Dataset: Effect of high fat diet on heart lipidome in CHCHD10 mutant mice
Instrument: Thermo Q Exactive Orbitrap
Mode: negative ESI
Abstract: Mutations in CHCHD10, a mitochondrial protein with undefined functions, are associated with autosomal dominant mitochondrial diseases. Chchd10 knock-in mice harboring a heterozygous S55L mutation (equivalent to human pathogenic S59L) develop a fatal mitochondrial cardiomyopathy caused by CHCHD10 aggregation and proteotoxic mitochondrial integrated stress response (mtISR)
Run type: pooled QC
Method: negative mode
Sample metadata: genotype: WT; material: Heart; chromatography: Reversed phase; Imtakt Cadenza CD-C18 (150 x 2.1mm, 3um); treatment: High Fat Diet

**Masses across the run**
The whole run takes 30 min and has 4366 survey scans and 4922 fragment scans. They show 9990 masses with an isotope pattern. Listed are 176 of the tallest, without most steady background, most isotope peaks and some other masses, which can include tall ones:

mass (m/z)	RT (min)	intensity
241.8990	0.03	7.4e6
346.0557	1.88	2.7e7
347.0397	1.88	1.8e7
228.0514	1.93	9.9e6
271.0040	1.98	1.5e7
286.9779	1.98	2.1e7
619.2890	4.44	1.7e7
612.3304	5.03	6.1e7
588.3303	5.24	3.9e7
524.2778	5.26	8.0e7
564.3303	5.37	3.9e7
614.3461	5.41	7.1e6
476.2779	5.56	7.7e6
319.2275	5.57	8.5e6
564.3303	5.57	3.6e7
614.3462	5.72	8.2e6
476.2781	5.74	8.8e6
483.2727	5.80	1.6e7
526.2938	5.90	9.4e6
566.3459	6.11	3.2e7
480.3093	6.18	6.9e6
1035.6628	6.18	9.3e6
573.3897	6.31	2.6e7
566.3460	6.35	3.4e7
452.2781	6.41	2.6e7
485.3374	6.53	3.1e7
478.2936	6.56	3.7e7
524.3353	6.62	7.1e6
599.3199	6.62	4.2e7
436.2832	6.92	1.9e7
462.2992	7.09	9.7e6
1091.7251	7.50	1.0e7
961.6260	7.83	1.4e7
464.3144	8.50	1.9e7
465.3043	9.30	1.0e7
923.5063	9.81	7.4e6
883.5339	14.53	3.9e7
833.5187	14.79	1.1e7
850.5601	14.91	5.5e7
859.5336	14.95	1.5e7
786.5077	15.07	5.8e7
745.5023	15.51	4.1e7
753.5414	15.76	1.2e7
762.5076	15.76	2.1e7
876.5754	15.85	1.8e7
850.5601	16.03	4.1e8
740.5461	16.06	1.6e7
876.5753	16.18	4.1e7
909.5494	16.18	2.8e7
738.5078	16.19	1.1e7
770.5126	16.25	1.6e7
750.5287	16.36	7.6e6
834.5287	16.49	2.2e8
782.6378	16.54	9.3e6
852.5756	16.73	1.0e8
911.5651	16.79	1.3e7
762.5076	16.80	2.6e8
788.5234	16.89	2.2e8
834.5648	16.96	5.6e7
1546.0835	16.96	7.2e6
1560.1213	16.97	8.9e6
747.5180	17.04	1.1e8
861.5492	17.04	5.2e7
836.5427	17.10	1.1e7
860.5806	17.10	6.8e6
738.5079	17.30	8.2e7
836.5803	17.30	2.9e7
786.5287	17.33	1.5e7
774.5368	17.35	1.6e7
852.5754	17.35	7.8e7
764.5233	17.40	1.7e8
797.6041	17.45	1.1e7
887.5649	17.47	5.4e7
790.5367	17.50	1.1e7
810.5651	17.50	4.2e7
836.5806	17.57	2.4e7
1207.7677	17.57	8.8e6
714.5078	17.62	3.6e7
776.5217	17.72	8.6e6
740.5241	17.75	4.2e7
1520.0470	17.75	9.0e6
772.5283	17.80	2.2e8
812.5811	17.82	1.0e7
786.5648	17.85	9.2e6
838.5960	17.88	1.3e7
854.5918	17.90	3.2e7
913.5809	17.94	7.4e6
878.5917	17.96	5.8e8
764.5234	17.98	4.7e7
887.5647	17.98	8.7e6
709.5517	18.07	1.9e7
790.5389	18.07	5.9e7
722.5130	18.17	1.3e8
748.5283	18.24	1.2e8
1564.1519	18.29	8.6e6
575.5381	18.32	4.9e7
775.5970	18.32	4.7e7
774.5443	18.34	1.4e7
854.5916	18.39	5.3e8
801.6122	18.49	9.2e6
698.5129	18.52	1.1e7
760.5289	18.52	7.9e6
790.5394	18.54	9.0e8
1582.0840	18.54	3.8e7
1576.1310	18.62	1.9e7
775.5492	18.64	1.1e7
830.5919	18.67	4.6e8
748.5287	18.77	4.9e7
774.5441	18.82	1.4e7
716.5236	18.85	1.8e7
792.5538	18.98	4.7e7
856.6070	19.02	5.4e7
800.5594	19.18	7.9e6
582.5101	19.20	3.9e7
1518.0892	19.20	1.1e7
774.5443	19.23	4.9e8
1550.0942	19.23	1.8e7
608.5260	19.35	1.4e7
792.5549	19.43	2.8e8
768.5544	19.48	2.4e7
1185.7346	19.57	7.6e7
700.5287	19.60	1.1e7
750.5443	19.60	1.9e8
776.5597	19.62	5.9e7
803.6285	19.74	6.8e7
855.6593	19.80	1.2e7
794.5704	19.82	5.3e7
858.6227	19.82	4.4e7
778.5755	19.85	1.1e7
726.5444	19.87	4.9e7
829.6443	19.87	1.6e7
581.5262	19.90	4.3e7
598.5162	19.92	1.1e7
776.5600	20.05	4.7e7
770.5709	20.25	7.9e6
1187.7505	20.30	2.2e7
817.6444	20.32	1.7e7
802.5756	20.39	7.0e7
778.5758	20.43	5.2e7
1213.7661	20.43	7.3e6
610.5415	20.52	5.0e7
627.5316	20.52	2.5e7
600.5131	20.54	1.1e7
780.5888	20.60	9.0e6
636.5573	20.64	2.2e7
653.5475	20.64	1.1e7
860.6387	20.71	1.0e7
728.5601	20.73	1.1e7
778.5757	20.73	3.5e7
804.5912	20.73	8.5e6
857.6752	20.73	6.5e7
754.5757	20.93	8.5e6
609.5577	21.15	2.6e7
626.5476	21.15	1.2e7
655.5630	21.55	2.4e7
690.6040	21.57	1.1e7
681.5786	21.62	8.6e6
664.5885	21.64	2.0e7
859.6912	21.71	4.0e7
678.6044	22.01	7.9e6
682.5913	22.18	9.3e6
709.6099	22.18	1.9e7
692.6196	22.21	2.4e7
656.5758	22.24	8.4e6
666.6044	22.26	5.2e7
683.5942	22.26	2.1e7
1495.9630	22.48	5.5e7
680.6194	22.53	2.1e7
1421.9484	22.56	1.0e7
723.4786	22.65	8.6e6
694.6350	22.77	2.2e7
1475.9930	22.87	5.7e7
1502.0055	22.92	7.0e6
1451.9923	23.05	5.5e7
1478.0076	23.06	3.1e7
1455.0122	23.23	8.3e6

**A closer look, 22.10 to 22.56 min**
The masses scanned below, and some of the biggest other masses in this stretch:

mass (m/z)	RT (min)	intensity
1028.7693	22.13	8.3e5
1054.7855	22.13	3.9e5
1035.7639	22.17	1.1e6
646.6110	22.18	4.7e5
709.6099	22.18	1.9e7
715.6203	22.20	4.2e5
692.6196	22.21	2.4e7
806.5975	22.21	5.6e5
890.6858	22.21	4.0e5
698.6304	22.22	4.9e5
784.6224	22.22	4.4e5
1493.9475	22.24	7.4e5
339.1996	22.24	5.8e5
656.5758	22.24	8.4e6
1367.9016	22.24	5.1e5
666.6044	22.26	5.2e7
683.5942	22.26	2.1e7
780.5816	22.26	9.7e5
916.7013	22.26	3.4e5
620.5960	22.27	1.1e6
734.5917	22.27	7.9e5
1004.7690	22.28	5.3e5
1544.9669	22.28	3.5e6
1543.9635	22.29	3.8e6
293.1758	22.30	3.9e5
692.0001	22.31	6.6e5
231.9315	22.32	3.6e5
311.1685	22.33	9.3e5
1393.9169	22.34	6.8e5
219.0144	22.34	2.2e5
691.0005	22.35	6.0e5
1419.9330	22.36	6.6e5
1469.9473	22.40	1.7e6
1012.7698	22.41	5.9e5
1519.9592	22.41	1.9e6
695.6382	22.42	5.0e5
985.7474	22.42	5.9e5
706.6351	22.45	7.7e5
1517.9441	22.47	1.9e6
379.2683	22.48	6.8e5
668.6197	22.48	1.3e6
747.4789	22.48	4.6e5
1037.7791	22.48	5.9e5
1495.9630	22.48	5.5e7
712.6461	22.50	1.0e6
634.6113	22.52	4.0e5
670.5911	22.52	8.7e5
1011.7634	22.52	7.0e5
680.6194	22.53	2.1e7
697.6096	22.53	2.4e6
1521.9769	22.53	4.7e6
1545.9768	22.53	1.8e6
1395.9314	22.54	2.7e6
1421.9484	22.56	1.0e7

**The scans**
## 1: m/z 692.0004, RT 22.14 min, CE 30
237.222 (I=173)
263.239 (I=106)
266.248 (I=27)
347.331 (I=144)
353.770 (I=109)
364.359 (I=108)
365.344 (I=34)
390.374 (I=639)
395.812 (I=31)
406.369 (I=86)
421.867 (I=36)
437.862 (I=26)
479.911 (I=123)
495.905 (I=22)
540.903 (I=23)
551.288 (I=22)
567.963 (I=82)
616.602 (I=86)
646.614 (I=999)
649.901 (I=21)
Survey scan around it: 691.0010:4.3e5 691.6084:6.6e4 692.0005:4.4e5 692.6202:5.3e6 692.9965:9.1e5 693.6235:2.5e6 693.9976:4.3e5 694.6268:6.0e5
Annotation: Likely inorganic or metal-containing ion. This scan alone may not settle the call. Confidence 0.78. The spectrum may be mixed.

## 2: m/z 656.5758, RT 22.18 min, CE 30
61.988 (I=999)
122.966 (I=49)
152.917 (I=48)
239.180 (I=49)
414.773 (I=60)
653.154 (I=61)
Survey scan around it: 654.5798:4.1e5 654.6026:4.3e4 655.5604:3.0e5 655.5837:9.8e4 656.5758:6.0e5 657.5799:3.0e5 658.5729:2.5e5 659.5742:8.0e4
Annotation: Ion formula C40H79ClNO3-; adduct and structure open. Another ion of the same compound would help confirm this. Confidence 0.95.

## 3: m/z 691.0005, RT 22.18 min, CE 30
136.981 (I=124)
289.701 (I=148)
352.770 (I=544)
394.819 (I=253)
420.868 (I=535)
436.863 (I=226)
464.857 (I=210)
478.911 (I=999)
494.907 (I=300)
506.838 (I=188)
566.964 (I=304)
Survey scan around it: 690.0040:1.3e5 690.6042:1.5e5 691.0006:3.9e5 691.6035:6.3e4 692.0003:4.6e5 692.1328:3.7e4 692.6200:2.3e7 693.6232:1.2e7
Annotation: Likely inorganic or metal-containing ion. Confidence 0.80.

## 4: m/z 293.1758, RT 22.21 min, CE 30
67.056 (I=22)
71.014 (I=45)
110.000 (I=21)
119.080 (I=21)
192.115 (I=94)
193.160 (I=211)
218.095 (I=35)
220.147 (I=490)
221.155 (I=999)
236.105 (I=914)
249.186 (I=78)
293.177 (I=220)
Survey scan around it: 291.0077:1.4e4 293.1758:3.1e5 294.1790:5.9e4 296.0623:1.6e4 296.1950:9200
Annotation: Likely CC(C)(C)C1=CC(O)(CCC(=O)O)C=C(C(C)(C)C)C1=O or a close isomer (C17H26O4, [M-H]-). Confidence 0.82.
Chance of each structure for C17H26O4 [M-H]-: CC(C)(C)C1=CC(O)(CCC(=O)O)C=C(C(C)(C)C)C1=O, p=0.46 | other, p=0.54
Assigned peaks: 293.177: C17H25O4- (precursor) | 249.186: C16H25O2- loss of CO2 | 236.105: C13H16O4-• | 221.155: C14H21O2- loss of C3H4O2 | 220.147: C14H20O2-• | 193.160: C13H21O- | 71.014: C3H3O2-

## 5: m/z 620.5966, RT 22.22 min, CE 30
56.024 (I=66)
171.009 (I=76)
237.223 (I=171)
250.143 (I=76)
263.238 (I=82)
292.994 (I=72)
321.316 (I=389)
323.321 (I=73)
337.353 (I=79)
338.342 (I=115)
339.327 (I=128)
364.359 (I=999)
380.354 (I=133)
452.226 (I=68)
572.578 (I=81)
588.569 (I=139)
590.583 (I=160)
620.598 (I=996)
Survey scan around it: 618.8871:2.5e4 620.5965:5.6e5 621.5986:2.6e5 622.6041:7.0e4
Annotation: [M-H]- of C40H79NO3. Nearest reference: Cer 40:1;O2; the fit is partial.
Assigned peaks: 620.598: C40H78NO3- (precursor) | 572.578: C39H74NO- loss of CH4O2 | 380.354: C24H46NO2- | 364.359: C24H46NO- | 339.327: C22H43O2- | 338.342: C22H44NO- | 321.316: C22H41O- | 263.238: C18H31O- | 237.223: C16H29O-

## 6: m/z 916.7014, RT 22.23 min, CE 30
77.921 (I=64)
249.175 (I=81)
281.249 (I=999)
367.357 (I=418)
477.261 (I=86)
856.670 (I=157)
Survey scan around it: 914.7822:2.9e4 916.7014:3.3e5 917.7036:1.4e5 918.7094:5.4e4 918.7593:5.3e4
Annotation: Likely formula C50H98NO8P ([M+HCOO]-, ion C51H99NO10P-). Confidence 0.96. Likely class: Glycerophospholipids.
Assigned peaks: 477.261: C23H42O8P- | 367.357: C24H47O2- | 281.249: C18H33O2-

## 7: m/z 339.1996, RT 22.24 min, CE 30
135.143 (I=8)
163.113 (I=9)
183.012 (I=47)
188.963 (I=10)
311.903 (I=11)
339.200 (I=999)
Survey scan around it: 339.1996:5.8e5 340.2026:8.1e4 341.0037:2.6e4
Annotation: Formula candidates: C19H31O3S- 0.15.

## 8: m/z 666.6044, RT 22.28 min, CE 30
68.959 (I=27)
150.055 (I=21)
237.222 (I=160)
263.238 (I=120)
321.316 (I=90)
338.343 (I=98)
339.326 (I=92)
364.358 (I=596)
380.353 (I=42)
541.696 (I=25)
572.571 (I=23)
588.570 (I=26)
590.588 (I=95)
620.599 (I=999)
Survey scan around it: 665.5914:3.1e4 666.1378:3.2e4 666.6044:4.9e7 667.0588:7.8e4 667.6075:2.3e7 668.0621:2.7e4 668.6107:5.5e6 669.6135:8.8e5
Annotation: Elutes with scan 2, and the two masses fit one molecule, C40H79NO3, as [M+Cl]- there and [M+HCOO]- here. That would make the ion C41H80NO5-.
Assigned peaks: 620.599: C40H78NO3- loss of CH2O2 | 590.588: C39H76NO2- loss of C2H4O3 | 380.353: C24H46NO2- | 364.358: C24H46NO- | 339.326: C22H43O2- | 338.343: C22H44NO- | 321.316: C22H41O- | 263.238: C18H31O- | 237.222: C16H29O-

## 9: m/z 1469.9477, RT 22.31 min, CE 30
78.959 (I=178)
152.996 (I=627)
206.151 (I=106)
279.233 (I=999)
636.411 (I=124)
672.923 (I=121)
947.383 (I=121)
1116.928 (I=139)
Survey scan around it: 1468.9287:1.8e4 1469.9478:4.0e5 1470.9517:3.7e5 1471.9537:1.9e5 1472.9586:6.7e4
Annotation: Tentatively the lipid CL 74:11 (C83H140O17P2, [M-H]-). This scan alone may not settle the call. Confidence 0.69.
Assigned peaks: 279.233: C18H31O2- | 152.996: C3H6O5P- | 78.959: O3P-

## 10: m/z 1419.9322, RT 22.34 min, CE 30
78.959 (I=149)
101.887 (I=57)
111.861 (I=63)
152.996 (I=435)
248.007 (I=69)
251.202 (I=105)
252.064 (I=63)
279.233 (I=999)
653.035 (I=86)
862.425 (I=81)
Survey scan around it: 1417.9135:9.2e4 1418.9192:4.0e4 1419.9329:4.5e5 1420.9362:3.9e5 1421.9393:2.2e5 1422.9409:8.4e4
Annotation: Best ion formula, uncertain: C79H137O17P2-. Confidence 0.75. Likely class: Glycerophospholipids.
Assigned peaks: 279.233: C18H31O2- | 251.202: C16H27O2- | 152.996: C3H6O5P- | 78.959: O3P-

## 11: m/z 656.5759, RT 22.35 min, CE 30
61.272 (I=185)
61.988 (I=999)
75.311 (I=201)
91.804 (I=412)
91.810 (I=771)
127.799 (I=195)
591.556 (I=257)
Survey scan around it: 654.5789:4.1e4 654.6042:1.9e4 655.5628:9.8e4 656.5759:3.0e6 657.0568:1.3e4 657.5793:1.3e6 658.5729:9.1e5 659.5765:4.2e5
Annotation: Best ion formula, uncertain: C40H79ClNO3-. Another ion of the same compound would help confirm this. Some main peaks are unassigned, so the spectrum may be mixed.

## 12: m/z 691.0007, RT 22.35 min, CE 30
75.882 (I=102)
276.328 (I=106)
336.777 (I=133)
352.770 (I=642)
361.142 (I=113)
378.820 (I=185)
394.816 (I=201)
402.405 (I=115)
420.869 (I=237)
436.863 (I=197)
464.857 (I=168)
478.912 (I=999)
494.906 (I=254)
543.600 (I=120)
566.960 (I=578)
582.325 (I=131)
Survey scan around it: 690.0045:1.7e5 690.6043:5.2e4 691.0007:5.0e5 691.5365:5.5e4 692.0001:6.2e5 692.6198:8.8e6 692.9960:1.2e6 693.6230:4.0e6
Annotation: Likely inorganic or metal-containing ion. Confidence 0.80.

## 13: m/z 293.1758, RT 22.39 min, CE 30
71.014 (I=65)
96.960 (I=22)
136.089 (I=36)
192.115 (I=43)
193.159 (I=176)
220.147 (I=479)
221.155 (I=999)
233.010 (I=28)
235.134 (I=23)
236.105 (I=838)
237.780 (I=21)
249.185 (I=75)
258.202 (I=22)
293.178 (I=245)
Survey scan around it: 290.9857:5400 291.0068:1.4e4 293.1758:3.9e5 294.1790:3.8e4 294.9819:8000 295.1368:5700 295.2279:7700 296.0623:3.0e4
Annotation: Likely CC(C)(C)C1=CC(O)(CCC(=O)O)C=C(C(C)(C)C)C1=O or a close isomer (C17H26O4, [M-H]-). Confidence 0.82. Likely class: Prenol lipids.
Chance of each structure for C17H26O4 [M-H]-: CC(C)(C)C1=CC(O)(CCC(=O)O)C=C(C(C)(C)C)C1=O, p=0.46 | other, p=0.54
Assigned peaks: 293.178: C17H25O4- (precursor) | 249.185: C16H25O2- loss of CO2 | 236.105: C13H16O4-• | 221.155: C14H21O2- loss of C3H4O2 | 220.147: C14H20O2-• | 193.159: C13H21O- | 71.014: C3H3O2-

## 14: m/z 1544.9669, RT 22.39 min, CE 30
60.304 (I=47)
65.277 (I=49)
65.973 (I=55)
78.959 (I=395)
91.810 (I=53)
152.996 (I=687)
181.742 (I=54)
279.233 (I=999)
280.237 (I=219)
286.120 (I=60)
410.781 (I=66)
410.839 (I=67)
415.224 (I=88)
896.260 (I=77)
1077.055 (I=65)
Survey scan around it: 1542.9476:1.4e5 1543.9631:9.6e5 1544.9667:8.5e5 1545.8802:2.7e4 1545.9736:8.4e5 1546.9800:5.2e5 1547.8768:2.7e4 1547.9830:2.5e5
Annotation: Best ion formula, uncertain: C89H141O17P2-. The selected precursor is its M+1 isotope peak. Confidence 0.71.

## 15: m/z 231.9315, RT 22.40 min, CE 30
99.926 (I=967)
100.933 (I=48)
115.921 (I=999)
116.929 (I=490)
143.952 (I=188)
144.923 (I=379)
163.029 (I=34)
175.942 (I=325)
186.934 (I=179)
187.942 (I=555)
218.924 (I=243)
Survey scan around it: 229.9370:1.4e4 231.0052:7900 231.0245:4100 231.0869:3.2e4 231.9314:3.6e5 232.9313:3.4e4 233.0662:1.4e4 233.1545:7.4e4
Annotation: Likely inorganic or metal-containing ion. Confidence 0.80.

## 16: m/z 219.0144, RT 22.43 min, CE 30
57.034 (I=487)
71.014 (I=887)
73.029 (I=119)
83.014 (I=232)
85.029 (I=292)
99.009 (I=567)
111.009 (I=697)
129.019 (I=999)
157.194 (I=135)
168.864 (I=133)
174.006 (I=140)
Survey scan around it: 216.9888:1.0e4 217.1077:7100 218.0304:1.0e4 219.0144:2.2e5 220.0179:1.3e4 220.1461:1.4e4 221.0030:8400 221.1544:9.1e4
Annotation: Ion formula C7H7O8-; adduct and structure open. Confidence 0.99.
Assigned peaks: 129.019: C5H5O4- loss of C2H2O4 | 111.009: C5H3O3- | 99.009: C4H3O3- | 85.029: C4H5O2- | 83.014: C4H3O2- | 73.029: C3H5O2- | 71.014: C3H3O2- | 57.034: C3H5O-

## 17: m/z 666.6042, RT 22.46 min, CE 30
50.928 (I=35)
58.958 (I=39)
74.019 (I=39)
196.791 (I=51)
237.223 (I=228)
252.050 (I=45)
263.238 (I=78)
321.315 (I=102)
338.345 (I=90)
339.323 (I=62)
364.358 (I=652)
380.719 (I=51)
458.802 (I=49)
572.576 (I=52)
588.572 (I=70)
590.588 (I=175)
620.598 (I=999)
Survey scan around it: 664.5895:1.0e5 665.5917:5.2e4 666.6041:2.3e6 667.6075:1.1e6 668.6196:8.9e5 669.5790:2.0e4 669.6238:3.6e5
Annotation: This mass peaks at the same time as that of scan 2, and together they fit one molecule, C40H79NO3, as [M+Cl]- there and [M+HCOO]- here. So this ion is probably C41H80NO5-.
Assigned peaks: 620.598: C40H78NO3- loss of CH2O2 | 590.588: C39H76NO2- loss of C2H4O3 | 588.572: C39H74NO2- loss of C2H6O3 | 572.576: C39H74NO- loss of C2H6O4 | 364.358: C24H46NO- | 321.315: C22H41O- | 263.238: C18H31O- | 237.223: C16H29O-

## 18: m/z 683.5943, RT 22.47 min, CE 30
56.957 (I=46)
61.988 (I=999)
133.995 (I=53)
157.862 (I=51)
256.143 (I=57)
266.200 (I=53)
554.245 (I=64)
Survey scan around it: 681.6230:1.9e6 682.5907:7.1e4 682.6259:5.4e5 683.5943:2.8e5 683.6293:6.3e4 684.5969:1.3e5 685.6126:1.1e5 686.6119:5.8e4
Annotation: This mass peaks at the same time as that of scan 5, and the two masses fit one molecule, C40H79NO3, as [M-H]- there and [M+NO3]- here. So this ion is probably C40H79N2O6-.

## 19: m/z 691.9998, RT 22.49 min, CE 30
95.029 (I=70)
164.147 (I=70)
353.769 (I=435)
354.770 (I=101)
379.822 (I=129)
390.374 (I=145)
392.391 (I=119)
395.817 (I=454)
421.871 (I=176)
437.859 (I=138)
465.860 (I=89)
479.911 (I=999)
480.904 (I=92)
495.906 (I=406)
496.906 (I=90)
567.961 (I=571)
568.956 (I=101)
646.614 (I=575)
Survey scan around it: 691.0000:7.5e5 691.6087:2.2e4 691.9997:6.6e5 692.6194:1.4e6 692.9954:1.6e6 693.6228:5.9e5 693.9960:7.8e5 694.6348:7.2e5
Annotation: Likely inorganic or metal-containing ion. Confidence 0.80. The spectrum may be mixed.

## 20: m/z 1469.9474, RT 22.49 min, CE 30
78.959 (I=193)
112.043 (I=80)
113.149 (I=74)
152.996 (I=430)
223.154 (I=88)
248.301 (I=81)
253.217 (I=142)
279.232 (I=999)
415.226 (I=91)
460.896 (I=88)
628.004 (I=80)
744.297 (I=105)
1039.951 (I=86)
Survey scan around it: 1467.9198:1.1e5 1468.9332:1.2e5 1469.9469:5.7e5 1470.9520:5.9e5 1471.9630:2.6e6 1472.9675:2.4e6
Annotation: Best ion formula, uncertain: C83H139O17P2-. This scan alone may not settle the call. Confidence 0.73.
Assigned peaks: 1039.951: C64H127O9- | 415.226: C21H36O6P- | 279.232: C18H31O2- | 253.217: C16H29O2- | 152.996: C3H6O5P- | 78.959: O3P-

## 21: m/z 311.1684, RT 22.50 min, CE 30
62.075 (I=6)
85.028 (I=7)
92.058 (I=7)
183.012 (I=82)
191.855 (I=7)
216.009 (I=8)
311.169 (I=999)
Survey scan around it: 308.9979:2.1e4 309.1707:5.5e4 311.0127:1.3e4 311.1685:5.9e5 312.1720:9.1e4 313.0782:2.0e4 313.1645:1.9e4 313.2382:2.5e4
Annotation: Best ion formula, uncertain: C17H27O3S-. Confidence 0.56.
Chance of each structure for C17H28O3S [M-H]-: C11-LAS, CCCCCCC(CCCC)c1ccc(S(=O)(=O)O)cc1, p=0.11 | 4-undecan-3-ylbenzenesulfonic acid, CCCCCCCCC(CC)c1ccc(S(=O)(=O)O)cc1, p=0.04 | other, p=0.85
Assigned peaks: 311.169: C17H27O3S- (precursor) | 183.012: C8H7O3S-

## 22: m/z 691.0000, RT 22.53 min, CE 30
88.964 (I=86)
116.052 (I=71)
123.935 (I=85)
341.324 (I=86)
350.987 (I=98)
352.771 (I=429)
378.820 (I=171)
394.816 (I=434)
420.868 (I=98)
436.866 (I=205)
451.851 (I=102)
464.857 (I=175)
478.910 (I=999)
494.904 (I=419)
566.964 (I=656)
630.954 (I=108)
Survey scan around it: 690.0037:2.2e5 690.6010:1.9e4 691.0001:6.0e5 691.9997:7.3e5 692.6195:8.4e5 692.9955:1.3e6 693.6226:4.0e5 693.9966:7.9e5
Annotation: Likely inorganic or metal-containing ion. Confidence 0.80.

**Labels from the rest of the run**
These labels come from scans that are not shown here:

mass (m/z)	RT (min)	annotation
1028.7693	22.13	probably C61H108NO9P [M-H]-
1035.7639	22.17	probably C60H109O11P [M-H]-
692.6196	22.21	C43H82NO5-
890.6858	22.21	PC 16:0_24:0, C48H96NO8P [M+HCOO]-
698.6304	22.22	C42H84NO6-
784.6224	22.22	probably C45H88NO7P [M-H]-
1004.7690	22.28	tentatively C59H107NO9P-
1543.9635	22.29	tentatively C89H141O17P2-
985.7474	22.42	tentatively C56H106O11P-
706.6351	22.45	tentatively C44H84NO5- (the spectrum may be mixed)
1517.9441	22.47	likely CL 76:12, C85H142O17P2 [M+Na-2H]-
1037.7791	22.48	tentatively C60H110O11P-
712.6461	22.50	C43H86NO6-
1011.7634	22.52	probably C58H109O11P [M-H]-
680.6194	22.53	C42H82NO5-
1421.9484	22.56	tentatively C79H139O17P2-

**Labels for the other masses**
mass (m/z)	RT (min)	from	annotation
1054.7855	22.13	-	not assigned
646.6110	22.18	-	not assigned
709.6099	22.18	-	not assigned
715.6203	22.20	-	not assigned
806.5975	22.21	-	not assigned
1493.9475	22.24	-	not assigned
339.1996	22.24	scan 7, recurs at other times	not assigned (perhaps background, or a peak's tail)
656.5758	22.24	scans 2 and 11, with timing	probably [M+Cl]- of the molecule that gives 666.6044 (C40H79NO3)
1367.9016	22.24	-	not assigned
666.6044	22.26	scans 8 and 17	C41H80NO5-, which with 656.5758 fits [M+HCOO]- of C40H79NO3
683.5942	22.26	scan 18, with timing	probably [M+NO3]- of the molecule that gives 620.5960 (tentatively Cer 40:1;O2 or an isomer)
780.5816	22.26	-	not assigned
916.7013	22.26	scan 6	probably C50H98NO8P [M+HCOO]-
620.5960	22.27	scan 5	tentatively Cer 40:1;O2 or an isomer, C40H79NO3 [M-H]-
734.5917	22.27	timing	probably [M+CF3COO]- of the molecule that gives 620.5960 (tentatively Cer 40:1;O2 or an isomer)
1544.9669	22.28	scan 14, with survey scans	probably an isotope peak of 1543.9635
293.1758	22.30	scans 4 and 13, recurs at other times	likely CC(C)(C)C1=CC(O)(CCC(=O)O)C=C(C(C)(C)C)C1=O or an isomer, C17H26O4 [M-H]-, usually a lab contaminant (perhaps background, or a peak's tail)
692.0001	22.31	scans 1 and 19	probably an inorganic or metal-containing ion
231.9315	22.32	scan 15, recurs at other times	probably an inorganic or metal-containing ion (perhaps background, or a peak's tail)
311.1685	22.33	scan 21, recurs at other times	tentatively C17H27O3S- (perhaps background, or a peak's tail)
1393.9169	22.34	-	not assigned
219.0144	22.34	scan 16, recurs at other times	C7H7O8- (perhaps background, or a peak's tail)
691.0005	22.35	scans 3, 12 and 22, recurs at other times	probably an inorganic or metal-containing ion (perhaps background, or a peak's tail)
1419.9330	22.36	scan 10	tentatively C79H137O17P2-
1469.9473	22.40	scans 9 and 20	tentatively CL 74:11, C83H140O17P2 [M-H]-
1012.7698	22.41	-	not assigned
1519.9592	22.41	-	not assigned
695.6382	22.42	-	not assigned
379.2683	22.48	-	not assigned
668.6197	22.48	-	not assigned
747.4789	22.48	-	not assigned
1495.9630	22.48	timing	probably [M-H]- of the molecule that gives 1517.9441 (likely CL 76:12)
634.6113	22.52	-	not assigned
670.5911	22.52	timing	probably [M+Cl]- of the molecule that gives 680.6194 (C41H81NO3)
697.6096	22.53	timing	probably [M+NO3]- of the molecule that gives 680.6194 (C41H81NO3)
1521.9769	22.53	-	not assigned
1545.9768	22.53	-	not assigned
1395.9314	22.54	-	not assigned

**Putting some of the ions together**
- At 22.26 min, 2 masses probably come from one molecule, C40H79NO3: 666.6044 [M+HCOO]- and 656.5758 [M+Cl]-.
- At 22.27 min, 3 masses probably come from one molecule, tentatively Cer 40:1;O2 or an isomer (C40H79NO3): 620.5960 [M-H]-, 683.5942 [M+NO3]- and 734.5917 [M+CF3COO]-.
- At 22.47 min, 2 masses probably come from one molecule, likely CL 76:12 (C85H142O17P2): 1517.9441 [M+Na-2H]- and 1495.9630 [M-H]-.
- At 22.53 min, 3 masses probably come from one molecule, C41H81NO3: 680.6194 [M+HCOO]-, 670.5911 [M+Cl]- and 697.6096 [M+NO3]-.